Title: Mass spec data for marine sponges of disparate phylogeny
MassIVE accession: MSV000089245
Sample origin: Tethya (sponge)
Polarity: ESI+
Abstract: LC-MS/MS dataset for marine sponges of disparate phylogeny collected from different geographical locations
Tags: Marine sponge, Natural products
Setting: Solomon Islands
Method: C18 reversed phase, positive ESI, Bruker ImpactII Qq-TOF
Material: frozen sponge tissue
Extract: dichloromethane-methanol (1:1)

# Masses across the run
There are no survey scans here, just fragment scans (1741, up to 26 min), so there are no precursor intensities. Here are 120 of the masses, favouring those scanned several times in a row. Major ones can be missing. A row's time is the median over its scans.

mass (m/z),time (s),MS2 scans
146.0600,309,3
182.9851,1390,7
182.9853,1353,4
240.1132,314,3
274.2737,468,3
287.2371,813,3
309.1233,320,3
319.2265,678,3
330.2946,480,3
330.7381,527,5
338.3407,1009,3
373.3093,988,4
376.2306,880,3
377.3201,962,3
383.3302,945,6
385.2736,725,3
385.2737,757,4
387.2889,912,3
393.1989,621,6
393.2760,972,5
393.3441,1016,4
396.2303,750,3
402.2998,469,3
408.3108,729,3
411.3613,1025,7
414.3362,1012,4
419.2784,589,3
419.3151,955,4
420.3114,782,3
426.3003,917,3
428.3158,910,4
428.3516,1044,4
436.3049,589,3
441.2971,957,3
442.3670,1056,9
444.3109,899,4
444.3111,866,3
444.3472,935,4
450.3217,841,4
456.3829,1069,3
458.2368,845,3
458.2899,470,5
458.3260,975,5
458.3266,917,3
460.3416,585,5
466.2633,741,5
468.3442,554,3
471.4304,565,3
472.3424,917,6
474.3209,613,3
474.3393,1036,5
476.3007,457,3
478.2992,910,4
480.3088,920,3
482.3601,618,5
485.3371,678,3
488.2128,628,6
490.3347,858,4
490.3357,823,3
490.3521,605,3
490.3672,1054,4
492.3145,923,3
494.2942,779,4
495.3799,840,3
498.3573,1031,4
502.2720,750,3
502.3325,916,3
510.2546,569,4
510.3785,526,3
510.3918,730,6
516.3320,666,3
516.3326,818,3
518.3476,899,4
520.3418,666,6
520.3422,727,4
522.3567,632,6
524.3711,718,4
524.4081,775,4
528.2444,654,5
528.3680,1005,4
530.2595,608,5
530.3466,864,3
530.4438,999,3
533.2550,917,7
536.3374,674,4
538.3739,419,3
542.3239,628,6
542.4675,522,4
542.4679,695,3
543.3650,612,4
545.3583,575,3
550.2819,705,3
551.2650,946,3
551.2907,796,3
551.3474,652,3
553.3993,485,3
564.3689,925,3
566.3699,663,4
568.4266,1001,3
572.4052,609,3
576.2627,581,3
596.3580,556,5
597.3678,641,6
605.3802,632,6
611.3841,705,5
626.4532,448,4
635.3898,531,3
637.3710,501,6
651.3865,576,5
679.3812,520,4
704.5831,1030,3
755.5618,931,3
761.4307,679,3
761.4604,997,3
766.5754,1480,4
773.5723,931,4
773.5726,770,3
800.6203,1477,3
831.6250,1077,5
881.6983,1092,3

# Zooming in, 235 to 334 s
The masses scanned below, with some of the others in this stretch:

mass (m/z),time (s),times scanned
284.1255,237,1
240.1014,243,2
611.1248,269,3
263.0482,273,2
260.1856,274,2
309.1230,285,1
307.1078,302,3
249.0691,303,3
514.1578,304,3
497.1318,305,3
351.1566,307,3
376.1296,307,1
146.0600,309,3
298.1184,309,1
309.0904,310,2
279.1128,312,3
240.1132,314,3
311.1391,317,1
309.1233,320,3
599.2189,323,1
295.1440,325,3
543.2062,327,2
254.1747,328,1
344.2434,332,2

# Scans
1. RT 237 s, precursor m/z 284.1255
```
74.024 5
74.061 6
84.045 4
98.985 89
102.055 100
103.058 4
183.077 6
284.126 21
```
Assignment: Ion C10H23NO6P+, likely [M+H]+ of C10H22NO6P; structure open.
Chance of each structure for C10H22NO6P [M+H]+:
CCCCCCOP(=O)(O)OCCC(N)C(=O)O (in silico): 15%
something else: 85%
Annotated peaks:
74.024 C2H4NO2+
74.061 C3H8NO+
98.985 H4O4P+
102.055 C4H8NO2+
183.077 C6H16O4P+
284.126 C10H23NO6P+ precursor

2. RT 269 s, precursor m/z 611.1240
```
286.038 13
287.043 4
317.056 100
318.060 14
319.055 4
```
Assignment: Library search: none. Ranked ion formulas (unconfirmed): C20H28N4O16P+, score 0.11.

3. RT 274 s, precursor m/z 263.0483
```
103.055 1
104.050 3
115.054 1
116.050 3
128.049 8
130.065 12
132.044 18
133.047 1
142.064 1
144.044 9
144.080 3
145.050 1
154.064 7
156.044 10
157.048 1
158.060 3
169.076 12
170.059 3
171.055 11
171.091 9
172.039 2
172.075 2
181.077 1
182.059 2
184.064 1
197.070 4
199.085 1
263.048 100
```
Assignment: Ion C12H11N2O3S+, likely [M+H]+ of C12H10N2O3S; structure open.
Annotated peaks:
103.055 C8H7+
104.050 C7H6N+
115.054 C9H7+
116.050 C8H6N+
128.049 C9H6N+
130.065 C9H8N+
132.044 C8H6NO+
142.064 C10H8N+
144.044 C9H6NO+
144.080 C10H10N+
154.064 C11H8N+
156.044 C10H6NO+
158.060 C10H8NO+
169.076 C11H9N2+ (loss of CH2O3S)
170.059 C11H8NO+ (loss of CH3NO2S)
171.055 C10H7N2O+ (loss of C2H4O2S)
171.091 C11H11N2+ (loss of CO3S)
172.039 C10H6NO2+ (loss of C2H5NOS)
172.075 C11H10NO+ (loss of CHNO2S)
181.077 C12H9N2+ (loss of H2O3S)
182.059 C12H8NO+ (loss of H3NO2S)
197.070 C12H9N2O+ (loss of H2O2S)
199.085 C12H11N2O+ (loss of O2S)
263.048 C12H11N2O3S+ precursor

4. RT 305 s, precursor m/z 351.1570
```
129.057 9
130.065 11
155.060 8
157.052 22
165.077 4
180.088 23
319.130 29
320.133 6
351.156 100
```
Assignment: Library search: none. Formula: undetermined. Neutral losses: CH4O to 319.130. Low-mass fragments fit 130.065 C9H8N+. Possible markers: 130.065 (indole methylene).

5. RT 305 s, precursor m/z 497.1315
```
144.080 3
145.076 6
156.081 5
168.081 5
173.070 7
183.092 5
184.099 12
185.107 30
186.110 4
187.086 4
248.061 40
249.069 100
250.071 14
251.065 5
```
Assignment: Ion C24H25N4O4S2+, likely [2M+H]+ of C12H12N2O2S; structure open. Another ion of the same compound would help confirm this.
Annotated peaks:
145.076 C9H9N2+
156.081 C11H10N+
173.070 C10H9N2O+
185.107 C12H13N2+

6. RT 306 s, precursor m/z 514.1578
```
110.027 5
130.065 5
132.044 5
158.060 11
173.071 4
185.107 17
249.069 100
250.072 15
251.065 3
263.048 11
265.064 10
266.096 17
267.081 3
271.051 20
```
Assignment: Appears at about the same time as scan 5, and together they fit one molecule, C12H12N2O2S, as [2M+H]+ there and [2M+NH4]+ here. That would make the ion C24H28N5O4S2+.
Annotated peaks:
110.027 C2H8NO2S+
130.065 C9H8N+
132.044 C8H6NO+
158.060 C10H8NO+
173.071 C10H9N2O+
185.107 C12H13N2+

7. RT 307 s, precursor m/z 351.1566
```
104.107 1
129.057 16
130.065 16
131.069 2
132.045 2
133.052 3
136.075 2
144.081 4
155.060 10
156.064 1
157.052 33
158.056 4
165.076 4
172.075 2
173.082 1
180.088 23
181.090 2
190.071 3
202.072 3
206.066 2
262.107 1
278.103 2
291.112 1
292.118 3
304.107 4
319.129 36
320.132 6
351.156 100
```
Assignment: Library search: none. Formula: undetermined. Neutral losses: CH4O to 319.129. Low-mass fragments fit 144.081 C10H10N+, 130.065 C9H8N+. Possible markers: 130.065 (indole methylene).

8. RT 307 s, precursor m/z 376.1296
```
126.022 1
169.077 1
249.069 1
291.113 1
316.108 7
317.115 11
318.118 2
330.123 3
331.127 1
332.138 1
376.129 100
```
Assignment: Ion formula probably C21H18N3O4+.
Chance of each structure for C21H17N3O4 [M+H]+:
Cc1c(-c2ccc(O)cc2)nc(N)c(C#N)c1-c1ccccc1OCC(=O)O: 11%
something else: 89%
Annotated peaks:
169.077 C11H9N2+
291.113 C18H15N2O2+ (loss of C3H3NO2)
316.108 C19H14N3O2+ (loss of C2H4O2)
330.123 C20H16N3O2+ (loss of CH2O2)
332.138 C20H18N3O2+ (loss of CO2)
376.129 C21H18N3O4+ precursor

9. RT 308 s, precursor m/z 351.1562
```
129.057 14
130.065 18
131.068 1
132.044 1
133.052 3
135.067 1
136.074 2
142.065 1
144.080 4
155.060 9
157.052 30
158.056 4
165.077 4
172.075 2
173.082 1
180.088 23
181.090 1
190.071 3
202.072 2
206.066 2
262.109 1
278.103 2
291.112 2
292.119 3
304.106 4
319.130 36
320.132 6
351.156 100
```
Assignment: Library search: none. Formula: undetermined. Neutral losses: CH4O to 319.130. Low-mass fragments fit 144.080 C10H10N+, 130.065 C9H8N+. Possible markers: 130.065 (indole methylene).

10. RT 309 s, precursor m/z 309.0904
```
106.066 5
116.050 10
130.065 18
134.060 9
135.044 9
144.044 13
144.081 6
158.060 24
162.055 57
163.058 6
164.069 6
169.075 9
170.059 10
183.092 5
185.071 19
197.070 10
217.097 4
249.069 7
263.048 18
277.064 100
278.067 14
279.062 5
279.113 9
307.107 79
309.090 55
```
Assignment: Likely calcium adduct ion: CaC13H19NO5+.

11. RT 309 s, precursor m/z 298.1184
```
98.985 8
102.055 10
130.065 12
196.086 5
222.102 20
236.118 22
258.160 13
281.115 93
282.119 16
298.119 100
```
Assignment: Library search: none. Ranked ion formulas (unconfirmed): C16H16N3O3+, score 0.80; C14H21NO4P+, score 0.14. The first would be C16H15N3O3 as [M+H]+. Under C16H16N3O3+: peaks explained: 236.118 C15H14N3+, 222.102 C14H12N3+, 196.086 C12H10N3+, 130.065 C9H8N+, 102.055 C4H8NO2+.

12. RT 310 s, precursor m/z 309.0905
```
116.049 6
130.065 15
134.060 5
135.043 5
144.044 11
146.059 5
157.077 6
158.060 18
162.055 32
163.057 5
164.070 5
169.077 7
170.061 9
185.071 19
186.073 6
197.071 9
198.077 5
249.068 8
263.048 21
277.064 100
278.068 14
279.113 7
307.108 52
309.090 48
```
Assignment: Likely calcium adduct ion: CaC13H19NO5+.

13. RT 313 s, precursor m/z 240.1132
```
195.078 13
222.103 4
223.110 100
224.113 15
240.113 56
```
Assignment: Ion C14H14N3O+, likely [M+H]+ of C14H13N3O; structure open.
Annotated peaks:
222.103 C14H12N3+ (loss of H2O)
240.113 C14H14N3O+ precursor

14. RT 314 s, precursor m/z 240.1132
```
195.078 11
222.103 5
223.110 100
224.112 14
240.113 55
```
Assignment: Ion C14H14N3O+, likely [M+H]+ of C14H13N3O; structure open.
Annotated peaks:
222.103 C14H12N3+ (loss of H2O)
240.113 C14H14N3O+ precursor

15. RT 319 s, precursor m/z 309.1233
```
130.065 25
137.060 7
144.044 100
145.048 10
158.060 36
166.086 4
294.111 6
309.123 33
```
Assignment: Ion C18H17N2O3+, likely [M+H]+ of C18H16N2O3; structure open.
Annotated peaks:
130.065 C9H8N+
137.060 C8H9O2+
144.044 C9H6NO+
158.060 C10H8NO+
166.086 C9H12NO2+
309.123 C18H17N2O3+ precursor

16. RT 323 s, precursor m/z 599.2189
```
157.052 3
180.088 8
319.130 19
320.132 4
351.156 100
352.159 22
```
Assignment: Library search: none. Ranked ion formulas (unconfirmed): C25H35N4O13+, score 0.08.

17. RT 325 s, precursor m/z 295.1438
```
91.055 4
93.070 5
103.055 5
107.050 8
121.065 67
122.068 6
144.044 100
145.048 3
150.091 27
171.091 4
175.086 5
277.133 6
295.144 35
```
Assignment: Ion formula C18H19N2O2+; adduct and structure open. Class: Indoles and derivatives.
Annotated peaks:
93.070 C7H9+
103.055 C8H7+
107.050 C7H7O+
121.065 C8H9O+
144.044 C9H6NO+
150.091 C9H12NO+
175.086 C10H11N2O+
277.133 C18H17N2O+ (loss of H2O)
295.144 C18H19N2O2+ precursor

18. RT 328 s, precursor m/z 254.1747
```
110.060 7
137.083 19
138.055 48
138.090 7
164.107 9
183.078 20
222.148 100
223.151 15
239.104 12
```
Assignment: Ion C14H24NO3+, likely [M+H]+ of C14H23NO3; structure open.
Annotated peaks:
110.060 C6H8NO+
138.055 C7H8NO2+
138.090 C8H12NO+
164.107 C10H14NO+ (loss of C4H10O2)
222.148 C13H20NO2+ (loss of CH4O)

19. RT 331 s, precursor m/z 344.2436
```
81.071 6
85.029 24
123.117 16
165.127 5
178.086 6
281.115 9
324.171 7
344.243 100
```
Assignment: Ion formula probably C18H34NO5+. Class: Fatty Acyls.
Annotated peaks:
81.071 C6H9+
85.029 C4H5O2+
165.127 C11H17O+
178.086 C10H12NO2+
344.243 C18H34NO5+ precursor

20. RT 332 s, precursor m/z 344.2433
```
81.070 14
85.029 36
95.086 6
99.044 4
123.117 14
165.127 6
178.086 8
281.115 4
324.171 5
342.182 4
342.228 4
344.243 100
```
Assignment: A weak lead: CAR 11:1;O, C18H33NO5, [M+H]+.
Annotated peaks:
81.070 C6H9+
85.029 C4H5O2+
95.086 C7H11+
99.044 C5H7O2+
165.127 C11H17O+
178.086 C10H12NO2+
344.243 C18H34NO5+ precursor

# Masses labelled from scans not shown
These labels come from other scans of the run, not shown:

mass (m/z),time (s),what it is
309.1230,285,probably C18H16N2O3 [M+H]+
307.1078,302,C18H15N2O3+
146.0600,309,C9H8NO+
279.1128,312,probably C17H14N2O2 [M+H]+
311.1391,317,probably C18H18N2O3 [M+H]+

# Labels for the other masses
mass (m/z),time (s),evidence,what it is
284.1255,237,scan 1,probably C10H22NO6P [M+H]+
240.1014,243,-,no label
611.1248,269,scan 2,no label
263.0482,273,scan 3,probably C12H10N2O3S [M+H]+
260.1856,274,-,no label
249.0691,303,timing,probably [M+H]+ of the molecule that gives 497.1318 (C12H12N2O2S)
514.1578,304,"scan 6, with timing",probably [2M+NH4]+ of the molecule that gives 497.1318 (C12H12N2O2S)
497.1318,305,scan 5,probably C12H12N2O2S [2M+H]+
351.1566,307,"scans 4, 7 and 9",no label
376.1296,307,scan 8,tentatively C21H18N3O4+
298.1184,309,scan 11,no label
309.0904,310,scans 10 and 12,probably a calcium adduct ion
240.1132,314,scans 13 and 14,probably C14H13N3O [M+H]+
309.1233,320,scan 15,probably C18H16N2O3 [M+H]+
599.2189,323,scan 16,no label
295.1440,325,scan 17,C18H19N2O2+
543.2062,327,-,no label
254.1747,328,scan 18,probably C14H23NO3 [M+H]+
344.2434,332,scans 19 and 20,"tentatively CAR 11:1;O, C18H33NO5 [M+H]+"

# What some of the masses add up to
- At 305 s, 3 masses probably come from one molecule, C12H12N2O2S: 497.1318 [2M+H]+, 249.0691 [M+H]+ and 514.1578 [2M+NH4]+.